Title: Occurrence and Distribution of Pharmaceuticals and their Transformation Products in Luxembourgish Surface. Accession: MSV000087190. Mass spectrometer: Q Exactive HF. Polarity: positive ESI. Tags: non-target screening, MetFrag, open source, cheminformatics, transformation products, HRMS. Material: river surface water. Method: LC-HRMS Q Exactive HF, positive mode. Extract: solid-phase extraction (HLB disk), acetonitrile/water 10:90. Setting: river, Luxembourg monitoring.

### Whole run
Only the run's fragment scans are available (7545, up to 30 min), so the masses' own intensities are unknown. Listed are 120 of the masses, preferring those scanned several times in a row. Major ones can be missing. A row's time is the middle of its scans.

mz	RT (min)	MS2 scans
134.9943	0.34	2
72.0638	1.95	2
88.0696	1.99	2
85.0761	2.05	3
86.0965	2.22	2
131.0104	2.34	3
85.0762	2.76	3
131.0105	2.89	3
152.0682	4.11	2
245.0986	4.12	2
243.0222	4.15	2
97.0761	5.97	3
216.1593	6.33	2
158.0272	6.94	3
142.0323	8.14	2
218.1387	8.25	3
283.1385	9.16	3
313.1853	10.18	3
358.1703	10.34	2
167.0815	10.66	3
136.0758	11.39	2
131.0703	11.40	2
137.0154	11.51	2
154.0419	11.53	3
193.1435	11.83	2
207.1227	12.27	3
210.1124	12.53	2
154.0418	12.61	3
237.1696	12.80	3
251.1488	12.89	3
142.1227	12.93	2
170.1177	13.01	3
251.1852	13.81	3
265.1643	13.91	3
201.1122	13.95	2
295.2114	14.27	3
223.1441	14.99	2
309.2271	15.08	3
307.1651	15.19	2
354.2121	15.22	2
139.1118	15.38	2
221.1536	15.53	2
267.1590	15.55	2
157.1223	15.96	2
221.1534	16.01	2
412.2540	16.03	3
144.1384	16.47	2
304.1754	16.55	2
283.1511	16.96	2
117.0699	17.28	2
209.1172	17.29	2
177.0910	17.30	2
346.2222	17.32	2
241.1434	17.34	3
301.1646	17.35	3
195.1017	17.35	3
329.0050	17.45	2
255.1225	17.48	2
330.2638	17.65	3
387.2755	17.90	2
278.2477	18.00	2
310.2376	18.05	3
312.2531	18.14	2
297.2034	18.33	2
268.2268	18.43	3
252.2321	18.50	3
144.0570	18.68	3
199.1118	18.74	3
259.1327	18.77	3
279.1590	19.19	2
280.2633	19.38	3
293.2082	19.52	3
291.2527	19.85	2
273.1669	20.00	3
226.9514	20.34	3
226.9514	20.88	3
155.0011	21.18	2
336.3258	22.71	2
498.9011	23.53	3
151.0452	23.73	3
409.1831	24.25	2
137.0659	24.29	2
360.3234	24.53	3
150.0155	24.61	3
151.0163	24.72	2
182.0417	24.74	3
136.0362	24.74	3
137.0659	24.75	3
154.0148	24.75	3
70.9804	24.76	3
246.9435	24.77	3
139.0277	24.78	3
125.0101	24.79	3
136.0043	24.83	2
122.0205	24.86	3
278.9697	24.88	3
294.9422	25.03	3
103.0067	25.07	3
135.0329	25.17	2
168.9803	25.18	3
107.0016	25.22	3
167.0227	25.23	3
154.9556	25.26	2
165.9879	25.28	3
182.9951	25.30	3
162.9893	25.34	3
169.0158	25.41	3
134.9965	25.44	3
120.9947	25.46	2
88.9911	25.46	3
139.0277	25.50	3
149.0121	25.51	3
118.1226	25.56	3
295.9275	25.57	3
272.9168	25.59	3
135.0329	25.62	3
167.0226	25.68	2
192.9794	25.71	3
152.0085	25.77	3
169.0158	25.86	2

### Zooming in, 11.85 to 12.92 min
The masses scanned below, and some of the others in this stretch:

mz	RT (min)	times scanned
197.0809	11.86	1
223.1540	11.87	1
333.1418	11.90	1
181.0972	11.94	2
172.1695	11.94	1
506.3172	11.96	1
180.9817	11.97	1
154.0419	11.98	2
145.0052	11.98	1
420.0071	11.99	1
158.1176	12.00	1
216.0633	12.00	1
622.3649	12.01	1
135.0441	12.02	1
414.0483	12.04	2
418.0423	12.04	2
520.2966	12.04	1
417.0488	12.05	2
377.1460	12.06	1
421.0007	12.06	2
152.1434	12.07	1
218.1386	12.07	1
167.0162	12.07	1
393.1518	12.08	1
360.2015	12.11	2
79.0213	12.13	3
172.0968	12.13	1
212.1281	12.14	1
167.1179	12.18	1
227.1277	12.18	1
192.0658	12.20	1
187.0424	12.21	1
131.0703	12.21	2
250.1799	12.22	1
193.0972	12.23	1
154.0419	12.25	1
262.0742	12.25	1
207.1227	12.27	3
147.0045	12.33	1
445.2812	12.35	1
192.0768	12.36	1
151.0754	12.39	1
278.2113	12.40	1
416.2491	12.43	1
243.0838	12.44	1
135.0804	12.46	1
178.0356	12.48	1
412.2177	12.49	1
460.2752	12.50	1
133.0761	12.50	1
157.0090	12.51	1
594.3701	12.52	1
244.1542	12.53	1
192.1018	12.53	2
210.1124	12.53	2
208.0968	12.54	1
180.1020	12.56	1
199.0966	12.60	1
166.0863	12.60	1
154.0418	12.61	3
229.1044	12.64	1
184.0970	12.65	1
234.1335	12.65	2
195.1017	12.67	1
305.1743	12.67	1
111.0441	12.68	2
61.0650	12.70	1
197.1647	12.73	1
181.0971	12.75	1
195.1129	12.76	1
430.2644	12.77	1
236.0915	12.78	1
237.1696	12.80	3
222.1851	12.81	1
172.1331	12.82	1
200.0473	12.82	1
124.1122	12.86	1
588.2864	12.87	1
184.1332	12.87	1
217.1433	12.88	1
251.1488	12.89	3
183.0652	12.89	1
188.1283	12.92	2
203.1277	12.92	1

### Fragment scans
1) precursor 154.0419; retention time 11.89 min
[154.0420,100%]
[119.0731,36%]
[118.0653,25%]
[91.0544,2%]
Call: Ion formula C8H9ClN+; adduct and structure open.
Peaks:
- m/z 91.0544 C7H7+ loss of CH2ClN
- m/z 118.0653 C8H8N+ loss of HCl
- m/z 119.0731 C8H9N+•
- m/z 154.0420 precursor
Candidates for C8H8ClN [M+H]+, with the chance of each:
- 5-chloro-2,3-dihydro-1H-indole, Clc1ccc2c(c1)CCN2 (12%)
- 4-chloro-2,3-dihydro-1H-indole, Clc1cccc2c1CCN2 (8%)
- 7-chloro-2,3-dihydro-1H-indole, Clc1cccc2c1NCC2 (7%)
- 6-chloro-2,3-dihydro-1H-indole, Clc1ccc2c(c1)NCC2 (3%)
- not listed (70%)

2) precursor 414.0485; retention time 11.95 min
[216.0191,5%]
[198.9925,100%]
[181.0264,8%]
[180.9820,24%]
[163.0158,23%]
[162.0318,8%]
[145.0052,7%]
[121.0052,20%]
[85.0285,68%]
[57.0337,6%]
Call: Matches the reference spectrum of Sucralose. Formula C12H19Cl3O8, ion [M+NH4]+, structure OCC1OC(OC2(CCl)OC(CCl)C(O)C2O)C(O)C(O)C1Cl. Stereochemistry is not determined. Belongs to Organic oxygen compounds > Organooxygen compounds.
Peaks:
- m/z 85.0285 C4H5O2+
- m/z 121.0052 C4H6ClO2+
- m/z 145.0052 C6H6ClO2+
- m/z 162.0318 C6H9ClNO2+
- m/z 163.0158 C6H8ClO3+
- m/z 180.9820 C6H7Cl2O2+
- m/z 198.9925 C6H9Cl2O3+

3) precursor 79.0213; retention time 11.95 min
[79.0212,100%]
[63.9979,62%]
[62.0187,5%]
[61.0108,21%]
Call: [M+H]+ of C2H6OS: Dimethyl sulfoxide, C[S+](C)[O-].
Peaks:
- m/z 61.0108 C2H5S+ loss of H2O
- m/z 79.0212 precursor
Candidates for C2H6OS [M+H]+, with the chance of each:
- Dimethyl sulfoxide, C[S+](C)[O-] (90%)
- not listed (10%)

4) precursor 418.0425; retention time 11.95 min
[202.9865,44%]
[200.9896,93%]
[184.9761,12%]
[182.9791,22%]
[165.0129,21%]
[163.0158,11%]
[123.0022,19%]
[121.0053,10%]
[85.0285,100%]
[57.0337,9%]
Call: Small ions: 85.0285 C4H5O2+, 57.0337 C3H5O+.

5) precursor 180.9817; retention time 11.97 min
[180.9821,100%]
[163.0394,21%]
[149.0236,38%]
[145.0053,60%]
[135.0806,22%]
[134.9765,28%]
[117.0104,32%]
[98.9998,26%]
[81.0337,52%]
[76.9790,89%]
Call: Best ion formula, uncertain: C6H7Cl2O2+.
Peaks:
- m/z 76.9790 C2H2ClO+
- m/z 81.0337 C5H5O+ loss of CH2Cl2O
- m/z 98.9998 C5H4Cl+ loss of CH3ClO2
- m/z 117.0104 C5H6ClO+ loss of CHClO
- m/z 134.9765 C5H5Cl2+ loss of CH2O2
- m/z 145.0053 C6H6ClO2+ loss of HCl
- m/z 180.9821 precursor
Candidates for C6H6Cl2O2 [M+H]+, with the chance of each:
- 1,6-dichlorohex-3-ene-2,5-dione, O=C(C=CC(=O)CCl)CCl (36%)
- 4-chlorobut-2-ynyl 2-chloroacetate, O=C(CCl)OCC#CCCl (4%)
- 4-(chloromethyl)-3-(chloromethylidene)oxolan-2-one, O=C1OCC(CCl)C1=CCl (3%)
- not listed (57%)

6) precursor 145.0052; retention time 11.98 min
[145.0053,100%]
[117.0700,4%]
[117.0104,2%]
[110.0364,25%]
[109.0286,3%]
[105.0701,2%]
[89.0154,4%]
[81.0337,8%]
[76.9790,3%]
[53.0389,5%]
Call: Ion formula C6H6ClO2+; adduct and structure open. May be an in-source fragment.
Peaks:
- m/z 53.0389 C4H5+ loss of C2HClO2
- m/z 76.9790 C2H2ClO+ loss of C4H4O
- m/z 81.0337 C5H5O+ loss of CHClO
- m/z 89.0154 C4H6Cl+ loss of C2O2
- m/z 109.0286 C6H5O2+ loss of HCl
- m/z 110.0364 C6H6O2+•
- m/z 117.0104 C5H6ClO+ loss of CO
- m/z 145.0053 precursor

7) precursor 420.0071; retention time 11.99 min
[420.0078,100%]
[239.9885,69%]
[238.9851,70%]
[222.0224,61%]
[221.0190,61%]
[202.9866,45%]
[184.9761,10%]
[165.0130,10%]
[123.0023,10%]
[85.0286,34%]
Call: [M+Na]+ of C12H19Cl3O8; a weak lead is Sucralose, OCC1OC(OC2(CCl)OC(CCl)C(O)C2O)C(O)C(O)C1Cl or something close to it. Class: Organooxygen compounds. What was isolated is the M+1 isotope of that ion.

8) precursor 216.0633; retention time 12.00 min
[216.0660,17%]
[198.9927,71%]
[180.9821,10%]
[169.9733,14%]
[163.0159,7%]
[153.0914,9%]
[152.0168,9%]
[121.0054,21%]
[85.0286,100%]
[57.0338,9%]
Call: Small ions: 85.0286 C4H5O2+, 57.0338 C3H5O+.

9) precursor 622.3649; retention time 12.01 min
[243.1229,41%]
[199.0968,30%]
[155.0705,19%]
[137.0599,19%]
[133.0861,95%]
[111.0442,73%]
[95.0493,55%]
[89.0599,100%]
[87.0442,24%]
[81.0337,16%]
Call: Best ion formula, uncertain: C26H56NO15+. The call may need more than this one scan.
Peaks:
- m/z 81.0337 C5H5O+
- m/z 87.0442 C4H7O2+
- m/z 89.0599 C4H9O2+
- m/z 95.0493 C6H7O+
- m/z 111.0442 C6H7O2+
- m/z 133.0861 C6H13O3+
- m/z 137.0599 C8H9O2+
- m/z 155.0705 C8H11O3+
- m/z 199.0968 C10H15O4+
- m/z 243.1229 C12H19O5+

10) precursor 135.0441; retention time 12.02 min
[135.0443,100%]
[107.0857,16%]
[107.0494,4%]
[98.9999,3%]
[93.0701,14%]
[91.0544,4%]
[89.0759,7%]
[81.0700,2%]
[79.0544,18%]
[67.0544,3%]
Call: Ion formula C8H7O2+; adduct and structure open.

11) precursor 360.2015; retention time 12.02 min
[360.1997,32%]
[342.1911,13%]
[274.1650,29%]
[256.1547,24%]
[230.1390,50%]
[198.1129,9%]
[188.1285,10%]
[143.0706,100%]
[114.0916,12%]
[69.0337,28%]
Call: Ion C17H30NO7+, likely [M+H]+ of C17H29NO7; structure open.
Peaks:
- m/z 69.0337 C4H5O+
- m/z 114.0916 C6H12NO+
- m/z 143.0706 C7H11O3+
- m/z 188.1285 C9H18NO3+
- m/z 198.1129 C10H16NO3+
- m/z 230.1390 C11H20NO4+
- m/z 256.1547 C13H22NO4+
- m/z 274.1650 C13H24NO5+ loss of C4H6O2
- m/z 342.1911 C17H28NO6+ loss of H2O
- m/z 360.1997 precursor
Candidates for C17H29NO7 [M+H]+, with the chance of each:
- C=C(C)C(=O)OCC(O)CN(CC(C)O)CC(O)COC(=O)C(=C)C (in silico) (14%)
- not listed (86%)

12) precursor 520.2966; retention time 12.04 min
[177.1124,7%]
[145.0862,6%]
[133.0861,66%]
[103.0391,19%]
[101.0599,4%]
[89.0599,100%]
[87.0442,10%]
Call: Ion C21H46NO13+, likely [M+NH4]+ of C21H42O13; structure open.
Peaks:
- m/z 87.0442 C4H7O2+
- m/z 89.0599 C4H9O2+
- m/z 101.0599 C5H9O2+
- m/z 103.0391 C4H7O3+
- m/z 133.0861 C6H13O3+
- m/z 145.0862 C7H13O3+
- m/z 177.1124 C8H17O4+

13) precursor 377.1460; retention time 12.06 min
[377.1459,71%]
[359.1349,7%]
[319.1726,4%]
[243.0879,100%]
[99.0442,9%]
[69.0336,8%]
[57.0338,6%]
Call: Level 2: Riboflavin | C17H20N4O6 | [M+H]+ | Cc1cc2nc3c(=O)[nH]c(=O)nc-3n(CC(O)C(O)C(O)CO)c2cc1C No standard was run, so an isomer is possible. Compound class: Organoheterocyclic compounds > Pteridines and derivatives.
Peaks:
- m/z 57.0338 C3H5O+
- m/z 69.0336 C4H5O+
- m/z 99.0442 C5H7O2+
- m/z 359.1349 C17H19N4O5+ loss of H2O
- m/z 377.1459 precursor

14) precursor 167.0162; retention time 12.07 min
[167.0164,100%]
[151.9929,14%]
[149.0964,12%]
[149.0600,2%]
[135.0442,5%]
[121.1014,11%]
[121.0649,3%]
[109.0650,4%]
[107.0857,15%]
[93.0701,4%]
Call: Not annotated.

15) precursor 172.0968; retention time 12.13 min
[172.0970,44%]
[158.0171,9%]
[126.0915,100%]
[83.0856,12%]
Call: Ion C8H14NO3+, likely [M+H]+ of C8H13NO3; structure open. Class: Carboxylic acids and derivatives.
Peaks:
- m/z 83.0856 C6H11+ loss of C2H3NO3
- m/z 126.0915 C7H12NO+ loss of CH2O2
- m/z 172.0970 precursor

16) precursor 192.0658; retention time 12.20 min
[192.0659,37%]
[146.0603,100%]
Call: Likely (2-oxo-2,3-dihydro-1H-indol-3-yl)acetic acid, O=C(O)CC1C(O)=Nc2ccccc21 (C10H9NO3, [M+H]+). Class: Indoles and derivatives.
Peaks:
- m/z 146.0603 C9H8NO+ loss of CH2O2
- m/z 192.0659 precursor
Candidates for C10H9NO3 [M+H]+, with the chance of each:
- (2-oxo-2,3-dihydro-1H-indol-3-yl)acetic acid, O=C(O)CC1C(O)=Nc2ccccc21 (75%)
- 4-hydroxy-1,2-dihydroquinoline-2-carboxylic acid, O=C(O)C1C=C(O)c2ccccc2N1 (3%)
- not listed (22%)

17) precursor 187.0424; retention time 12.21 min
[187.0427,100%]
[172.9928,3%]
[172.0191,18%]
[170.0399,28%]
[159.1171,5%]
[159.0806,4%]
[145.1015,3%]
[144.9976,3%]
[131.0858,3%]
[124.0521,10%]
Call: Ion C8H11O3S+, likely [M+H]+ of C8H10O3S; structure open. Class: Phenols.
Peaks:
- m/z 124.0521 C7H8O2+•
- m/z 170.0399 C8H10O2S+•
- m/z 172.0191 C7H8O3S+•
- m/z 187.0427 precursor
Candidates for C8H10O3S [M+H]+, with the chance of each:
- COc1cc([S+](C)[O-])ccc1O (in silico) (16%)
- not listed (84%)

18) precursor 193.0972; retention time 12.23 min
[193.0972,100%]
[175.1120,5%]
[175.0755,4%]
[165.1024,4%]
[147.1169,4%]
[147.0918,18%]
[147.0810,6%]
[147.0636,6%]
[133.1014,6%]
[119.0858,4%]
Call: Ion C10H13N2O2+, likely [M+H]+ of C10H12N2O2; structure open.

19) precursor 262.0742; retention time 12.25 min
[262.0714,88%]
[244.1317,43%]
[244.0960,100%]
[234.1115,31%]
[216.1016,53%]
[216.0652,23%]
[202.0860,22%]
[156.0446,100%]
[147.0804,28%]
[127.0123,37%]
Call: Unknown.

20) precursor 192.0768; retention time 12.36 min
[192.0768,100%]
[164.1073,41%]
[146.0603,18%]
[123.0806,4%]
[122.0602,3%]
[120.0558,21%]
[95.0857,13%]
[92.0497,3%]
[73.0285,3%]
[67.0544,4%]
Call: Best ion formula, uncertain: C9H10N3O2+.

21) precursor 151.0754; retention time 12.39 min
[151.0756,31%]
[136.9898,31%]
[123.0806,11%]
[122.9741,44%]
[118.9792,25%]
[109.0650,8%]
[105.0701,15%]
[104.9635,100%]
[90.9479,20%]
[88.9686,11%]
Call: Best ion formula, uncertain: C9H11O2+. Some main peaks are unassigned, so the spectrum may be mixed.

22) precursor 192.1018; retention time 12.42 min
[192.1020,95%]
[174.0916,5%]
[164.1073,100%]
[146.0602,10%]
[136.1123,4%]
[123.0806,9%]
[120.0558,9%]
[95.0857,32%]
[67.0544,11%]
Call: Ion formula C11H14NO2+; adduct and structure open.
Peaks:
- m/z 67.0544 C5H7+
- m/z 95.0857 C7H11+ loss of C4H3NO2
- m/z 123.0806 C8H11O+ loss of C3H3NO
- m/z 136.1123 C9H14N+ loss of C2O2
- m/z 146.0602 C9H8NO+ loss of C2H6O
- m/z 164.1073 C10H14NO+ loss of CO
- m/z 174.0916 C11H12NO+ loss of H2O
- m/z 192.1020 precursor

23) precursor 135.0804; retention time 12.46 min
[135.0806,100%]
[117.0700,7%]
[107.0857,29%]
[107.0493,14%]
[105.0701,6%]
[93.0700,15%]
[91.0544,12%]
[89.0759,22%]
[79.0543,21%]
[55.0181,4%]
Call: Ion formula C9H11O+; adduct and structure open.
Peaks:
- m/z 55.0181 C3H3O+ loss of C6H8
- m/z 79.0543 C6H7+ loss of C3H4O
- m/z 91.0544 C7H7+ loss of C2H4O
- m/z 93.0700 C7H9+ loss of C2H2O
- m/z 105.0701 C8H9+ loss of CH2O
- m/z 107.0493 C7H7O+ loss of C2H4
- m/z 107.0857 C8H11+ loss of CO
- m/z 117.0700 C9H9+ loss of H2O
- m/z 135.0806 precursor

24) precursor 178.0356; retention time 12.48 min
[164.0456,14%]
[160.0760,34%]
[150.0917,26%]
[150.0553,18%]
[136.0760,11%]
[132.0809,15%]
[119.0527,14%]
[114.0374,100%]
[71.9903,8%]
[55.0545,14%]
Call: [M+H]+ of C6H11NOS2; a weak lead is sulforaphane, C[S+]([O-])CCCCN=C=S or something close to it. Class: Sulfoxides.
Peaks:
- m/z 55.0545 C4H7+
- m/z 71.9903 C2H2NS+
- m/z 114.0374 C5H8NS+ loss of CH4OS
- m/z 119.0527 C5H11OS+ loss of CHNS
Candidates for C6H11NOS2 [M+H]+, with the chance of each:
- sulforaphane, C[S+]([O-])CCCCN=C=S (46%)
- not listed (54%)

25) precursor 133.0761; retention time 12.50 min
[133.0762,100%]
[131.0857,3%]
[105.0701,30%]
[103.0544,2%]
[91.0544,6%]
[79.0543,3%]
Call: Ion C8H9N2+, likely [M+H]+ of C8H8N2; structure open.

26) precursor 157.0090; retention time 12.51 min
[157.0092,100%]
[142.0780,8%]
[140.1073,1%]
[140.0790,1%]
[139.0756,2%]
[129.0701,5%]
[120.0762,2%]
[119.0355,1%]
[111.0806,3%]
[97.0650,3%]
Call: No confident match or formula.

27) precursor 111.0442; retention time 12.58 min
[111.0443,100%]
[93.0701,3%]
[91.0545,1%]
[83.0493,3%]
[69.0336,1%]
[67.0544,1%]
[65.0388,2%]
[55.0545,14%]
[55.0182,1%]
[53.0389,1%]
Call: Ion formula C6H7O2+; adduct and structure open.
Peaks:
- m/z 53.0389 C4H5+ loss of C2H2O2
- m/z 55.0182 C3H3O+ loss of C3H4O
- m/z 55.0545 C4H7+ loss of C2O2
- m/z 65.0388 C5H5+ loss of CH2O2
- m/z 67.0544 C5H7+ loss of CO2
- m/z 69.0336 C4H5O+ loss of C2H2O
- m/z 83.0493 C5H7O+ loss of CO
- m/z 111.0443 precursor

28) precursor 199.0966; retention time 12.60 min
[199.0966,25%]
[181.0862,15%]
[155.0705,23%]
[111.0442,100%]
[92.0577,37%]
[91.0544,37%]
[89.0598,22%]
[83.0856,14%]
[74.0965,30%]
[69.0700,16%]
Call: Ion formula C10H15O4+; adduct and structure open.
Peaks:
- m/z 69.0700 C5H9+
- m/z 83.0856 C6H11+
- m/z 89.0598 C4H9O2+
- m/z 91.0544 C7H7+
- m/z 111.0442 C6H7O2+ loss of C4H8O2
- m/z 155.0705 C8H11O3+ loss of C2H4O
- m/z 181.0862 C10H13O3+ loss of H2O
- m/z 199.0966 precursor

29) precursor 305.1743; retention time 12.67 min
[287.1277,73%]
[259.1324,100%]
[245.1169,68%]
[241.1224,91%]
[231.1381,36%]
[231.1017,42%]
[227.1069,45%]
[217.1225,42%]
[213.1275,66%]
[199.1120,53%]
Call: Best ion formula, uncertain: C18H25O4+.
Peaks:
- m/z 199.1120 C14H15O+
- m/z 213.1275 C15H17O+ loss of C3H8O3
- m/z 217.1225 C14H17O2+ loss of C4H8O2
- m/z 227.1069 C15H15O2+
- m/z 231.1017 C14H15O3+ loss of C4H10O
- m/z 231.1381 C15H19O2+ loss of C3H6O2
- m/z 241.1224 C16H17O2+
- m/z 245.1169 C15H17O3+ loss of C3H8O
- m/z 259.1324 C16H19O3+ loss of C2H6O

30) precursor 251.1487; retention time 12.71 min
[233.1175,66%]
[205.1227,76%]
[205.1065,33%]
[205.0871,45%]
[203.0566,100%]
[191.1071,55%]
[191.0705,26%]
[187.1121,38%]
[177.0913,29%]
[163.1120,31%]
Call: Losses from the precursor: C2H6O to 205.1065.

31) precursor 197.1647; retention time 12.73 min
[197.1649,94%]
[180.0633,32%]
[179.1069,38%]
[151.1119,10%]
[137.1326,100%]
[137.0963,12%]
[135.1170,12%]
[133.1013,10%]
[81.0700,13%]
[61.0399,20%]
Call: Best ion formula, uncertain: C11H21N2O+.
Peaks:
- m/z 81.0700 C6H9+
- m/z 133.1013 C10H13+
- m/z 135.1170 C10H15+ loss of CH6N2O
- m/z 137.0963 C9H13O+ loss of C2H8N2
- m/z 137.1326 C10H17+ loss of CH4N2O
- m/z 151.1119 C10H15O+ loss of CH6N2
- m/z 197.1649 precursor
Candidates for C11H20N2O [M+H]+, with the chance of each:
- (1,7,7-trimethyl-2-bicyclo[2.2.1]heptanyl)urea, CC1(C)C2CCC1(C)C(NC(N)=O)C2 (8%)
- (1,3,3-trimethyl-2-bicyclo[2.2.1]heptanyl)urea, CC12CCC(C1)C(C)(C)C2NC(N)=O (8%)
- CN(N=O)C1(C)C2CCC(C2)C1(C)C (4%)
- not listed (80%)

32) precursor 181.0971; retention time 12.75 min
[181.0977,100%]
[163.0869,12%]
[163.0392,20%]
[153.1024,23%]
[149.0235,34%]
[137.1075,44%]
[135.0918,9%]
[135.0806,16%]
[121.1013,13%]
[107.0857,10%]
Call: Ion formula C9H13N2O2+; adduct and structure open.
Peaks:
- m/z 107.0857 C8H11+ loss of CH2N2O2
- m/z 135.0918 C8H11N2+ loss of CH2O2
- m/z 137.1075 C8H13N2+ loss of CO2
- m/z 153.1024 C8H13N2O+ loss of CO
- m/z 163.0869 C9H11N2O+ loss of H2O
- m/z 181.0977 precursor

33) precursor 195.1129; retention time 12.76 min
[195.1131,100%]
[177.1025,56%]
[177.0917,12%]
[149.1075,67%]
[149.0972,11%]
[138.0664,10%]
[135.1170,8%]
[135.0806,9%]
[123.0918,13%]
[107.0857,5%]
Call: Ion formula C10H15N2O2+; adduct and structure open.
Peaks:
- m/z 107.0857 C8H11+ loss of C2H4N2O2
- m/z 123.0918 C7H11N2+ loss of C3H4O2
- m/z 135.0806 C9H11O+ loss of CH4N2O
- m/z 149.1075 C9H13N2+ loss of CH2O2
- m/z 177.1025 C10H13N2O+ loss of H2O
- m/z 195.1131 precursor

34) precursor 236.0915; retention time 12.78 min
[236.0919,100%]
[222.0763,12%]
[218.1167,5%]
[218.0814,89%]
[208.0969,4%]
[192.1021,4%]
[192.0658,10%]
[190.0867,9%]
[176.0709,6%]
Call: Ion formula C12H14NO4+; adduct and structure open.
Peaks:
- m/z 176.0709 C10H10NO2+ loss of C2H4O2
- m/z 190.0867 C11H12NO2+ loss of CH2O2
- m/z 192.0658 C10H10NO3+ loss of C2H4O
- m/z 192.1021 C11H14NO2+ loss of CO2
- m/z 208.0969 C11H14NO3+ loss of CO
- m/z 218.0814 C12H12NO3+ loss of H2O
- m/z 222.0763 C11H12NO4+ loss of CH2
- m/z 236.0919 precursor

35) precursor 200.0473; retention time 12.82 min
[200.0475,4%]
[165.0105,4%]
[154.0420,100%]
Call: Level 2: Fenclonine | C9H10ClNO2 | [M+H]+ | NC(Cc1ccc(Cl)cc1)C(=O)O. Class: Organic acids and derivatives > Carboxylic acids and derivatives.
Peaks:
- m/z 154.0420 C8H9ClN+ loss of CH2O2
- m/z 165.0105 C9H6ClO+ loss of H2O + NH3
- m/z 200.0475 precursor

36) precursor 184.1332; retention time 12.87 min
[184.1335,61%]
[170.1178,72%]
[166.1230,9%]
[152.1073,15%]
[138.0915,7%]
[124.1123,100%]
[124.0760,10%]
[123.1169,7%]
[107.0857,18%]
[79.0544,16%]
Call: Ion C10H18NO2+, likely [M+H]+ of C10H17NO2; structure open.
Peaks:
- m/z 79.0544 C6H7+
- m/z 107.0857 C8H11+ loss of C2H7NO2
- m/z 123.1169 C9H15+ loss of CH3NO2
- m/z 124.0760 C7H10NO+ loss of C3H8O
- m/z 124.1123 C8H14N+ loss of C2H4O2
- m/z 138.0915 C8H12NO+ loss of C2H6O
- m/z 152.1073 C9H14NO+ loss of CH4O
- m/z 166.1230 C10H16NO+ loss of H2O
- m/z 170.1178 C9H16NO2+ loss of CH2
- m/z 184.1335 precursor
Candidates for C10H17NO2 [M+H]+, with the chance of each:
- methyl 8-cyanooctanoate, COC(=O)CCCCCCCC#N (34%)
- not listed (66%)

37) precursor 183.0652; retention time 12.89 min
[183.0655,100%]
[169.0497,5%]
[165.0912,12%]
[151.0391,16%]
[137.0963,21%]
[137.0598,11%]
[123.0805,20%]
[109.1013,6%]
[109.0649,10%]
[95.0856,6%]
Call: Ion C9H11O4+, likely [M+H]+ of C9H10O4; structure open.
Peaks:
- m/z 95.0856 C7H11+ loss of C2O4
- m/z 109.0649 C7H9O+ loss of C2H2O3
- m/z 137.0598 C8H9O2+ loss of CH2O2
- m/z 151.0391 C8H7O3+ loss of CH4O
- m/z 169.0497 C8H9O4+ loss of CH2
- m/z 183.0655 precursor

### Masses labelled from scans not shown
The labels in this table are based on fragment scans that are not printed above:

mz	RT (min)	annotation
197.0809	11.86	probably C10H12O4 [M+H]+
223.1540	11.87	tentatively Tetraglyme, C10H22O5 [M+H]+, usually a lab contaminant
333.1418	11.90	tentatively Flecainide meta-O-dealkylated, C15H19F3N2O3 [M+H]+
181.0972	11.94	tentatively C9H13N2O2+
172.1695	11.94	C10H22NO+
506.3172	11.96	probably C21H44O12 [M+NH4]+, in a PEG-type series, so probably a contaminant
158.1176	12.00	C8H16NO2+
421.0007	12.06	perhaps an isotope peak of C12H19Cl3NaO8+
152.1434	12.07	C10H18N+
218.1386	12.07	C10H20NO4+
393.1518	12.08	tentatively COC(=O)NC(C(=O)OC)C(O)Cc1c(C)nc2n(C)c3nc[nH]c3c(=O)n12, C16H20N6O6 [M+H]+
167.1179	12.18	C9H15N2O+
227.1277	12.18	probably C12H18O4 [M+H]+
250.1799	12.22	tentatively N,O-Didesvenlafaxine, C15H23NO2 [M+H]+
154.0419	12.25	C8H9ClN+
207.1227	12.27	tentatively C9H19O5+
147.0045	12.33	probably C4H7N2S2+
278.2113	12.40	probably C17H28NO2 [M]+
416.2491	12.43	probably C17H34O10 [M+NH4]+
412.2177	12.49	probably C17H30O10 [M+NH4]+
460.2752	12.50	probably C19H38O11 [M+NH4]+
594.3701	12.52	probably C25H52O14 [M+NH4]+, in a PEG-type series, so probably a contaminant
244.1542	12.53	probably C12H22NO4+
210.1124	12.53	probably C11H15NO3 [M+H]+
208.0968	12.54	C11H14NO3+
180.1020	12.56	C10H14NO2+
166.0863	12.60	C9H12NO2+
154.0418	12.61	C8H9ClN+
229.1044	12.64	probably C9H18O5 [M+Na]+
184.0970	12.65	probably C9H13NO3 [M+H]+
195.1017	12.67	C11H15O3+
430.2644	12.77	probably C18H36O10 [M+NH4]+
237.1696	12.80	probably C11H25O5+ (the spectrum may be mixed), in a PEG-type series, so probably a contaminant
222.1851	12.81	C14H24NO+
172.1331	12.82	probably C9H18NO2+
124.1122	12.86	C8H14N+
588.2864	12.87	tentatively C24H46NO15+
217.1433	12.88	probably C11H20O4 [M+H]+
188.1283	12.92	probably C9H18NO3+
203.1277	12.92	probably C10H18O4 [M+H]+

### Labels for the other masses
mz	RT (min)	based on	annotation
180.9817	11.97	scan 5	tentatively C6H7Cl2O2+
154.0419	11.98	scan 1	C8H9ClN+
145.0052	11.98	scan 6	C6H6ClO2+
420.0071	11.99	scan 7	perhaps an isotope peak of C12H19Cl3NaO8+
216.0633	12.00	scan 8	unknown
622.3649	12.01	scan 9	tentatively C26H56NO15+
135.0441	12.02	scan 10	probably C8H7O2+
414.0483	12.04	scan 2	putatively Sucralose or an isomer, C12H19Cl3O8 [M+NH4]+
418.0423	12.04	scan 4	unknown
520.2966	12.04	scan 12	probably C21H42O13 [M+NH4]+
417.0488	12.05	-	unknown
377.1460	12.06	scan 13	putatively Riboflavin, C17H20N4O6 [M+H]+
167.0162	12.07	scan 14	unknown
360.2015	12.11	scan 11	probably C17H29NO7 [M+H]+
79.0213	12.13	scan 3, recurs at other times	Dimethyl sulfoxide, C2H6OS [M+H]+, usually a lab contaminant (perhaps background, or a peak's tail)
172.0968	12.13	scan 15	probably C8H13NO3 [M+H]+
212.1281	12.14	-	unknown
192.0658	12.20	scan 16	likely (2-oxo-2,3-dihydro-1H-indol-3-yl)acetic acid, C10H9NO3 [M+H]+
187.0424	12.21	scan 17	probably C8H10O3S [M+H]+
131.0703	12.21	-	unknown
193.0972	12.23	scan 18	probably C10H12N2O2 [M+H]+
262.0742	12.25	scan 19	unknown
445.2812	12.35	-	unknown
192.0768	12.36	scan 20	tentatively C9H10N3O2+
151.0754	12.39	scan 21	tentatively C9H11O2+ (the spectrum may be mixed)
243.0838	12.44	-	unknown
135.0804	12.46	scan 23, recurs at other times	C9H11O+ (perhaps background, or a peak's tail)
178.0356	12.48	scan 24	tentatively sulforaphane or an isomer, C6H11NOS2 [M+H]+
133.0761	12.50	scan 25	probably C8H8N2 [M+H]+
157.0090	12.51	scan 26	unknown
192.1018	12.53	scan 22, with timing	probably [M+H-H2O]+ of the molecule that gives 210.1124 (C11H15NO3)
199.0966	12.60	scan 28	C10H15O4+
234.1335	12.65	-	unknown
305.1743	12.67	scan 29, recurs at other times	tentatively C18H25O4+ (perhaps background, or a peak's tail)
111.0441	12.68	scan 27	C6H7O2+
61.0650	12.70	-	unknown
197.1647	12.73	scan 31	tentatively C11H21N2O+
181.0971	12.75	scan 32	C9H13N2O2+
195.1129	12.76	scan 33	C10H15N2O2+
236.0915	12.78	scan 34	C12H14NO4+
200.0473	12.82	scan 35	putatively Fenclonine, C9H10ClNO2 [M+H]+, often an added standard
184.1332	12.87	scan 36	probably C10H17NO2 [M+H]+
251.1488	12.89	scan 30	unknown
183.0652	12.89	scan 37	probably C9H10O4 [M+H]+

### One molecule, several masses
- At 12.53 min, 2 masses probably come from one molecule, C11H15NO3: 210.1124 [M+H]+ and 192.1018 [M+H-H2O]+.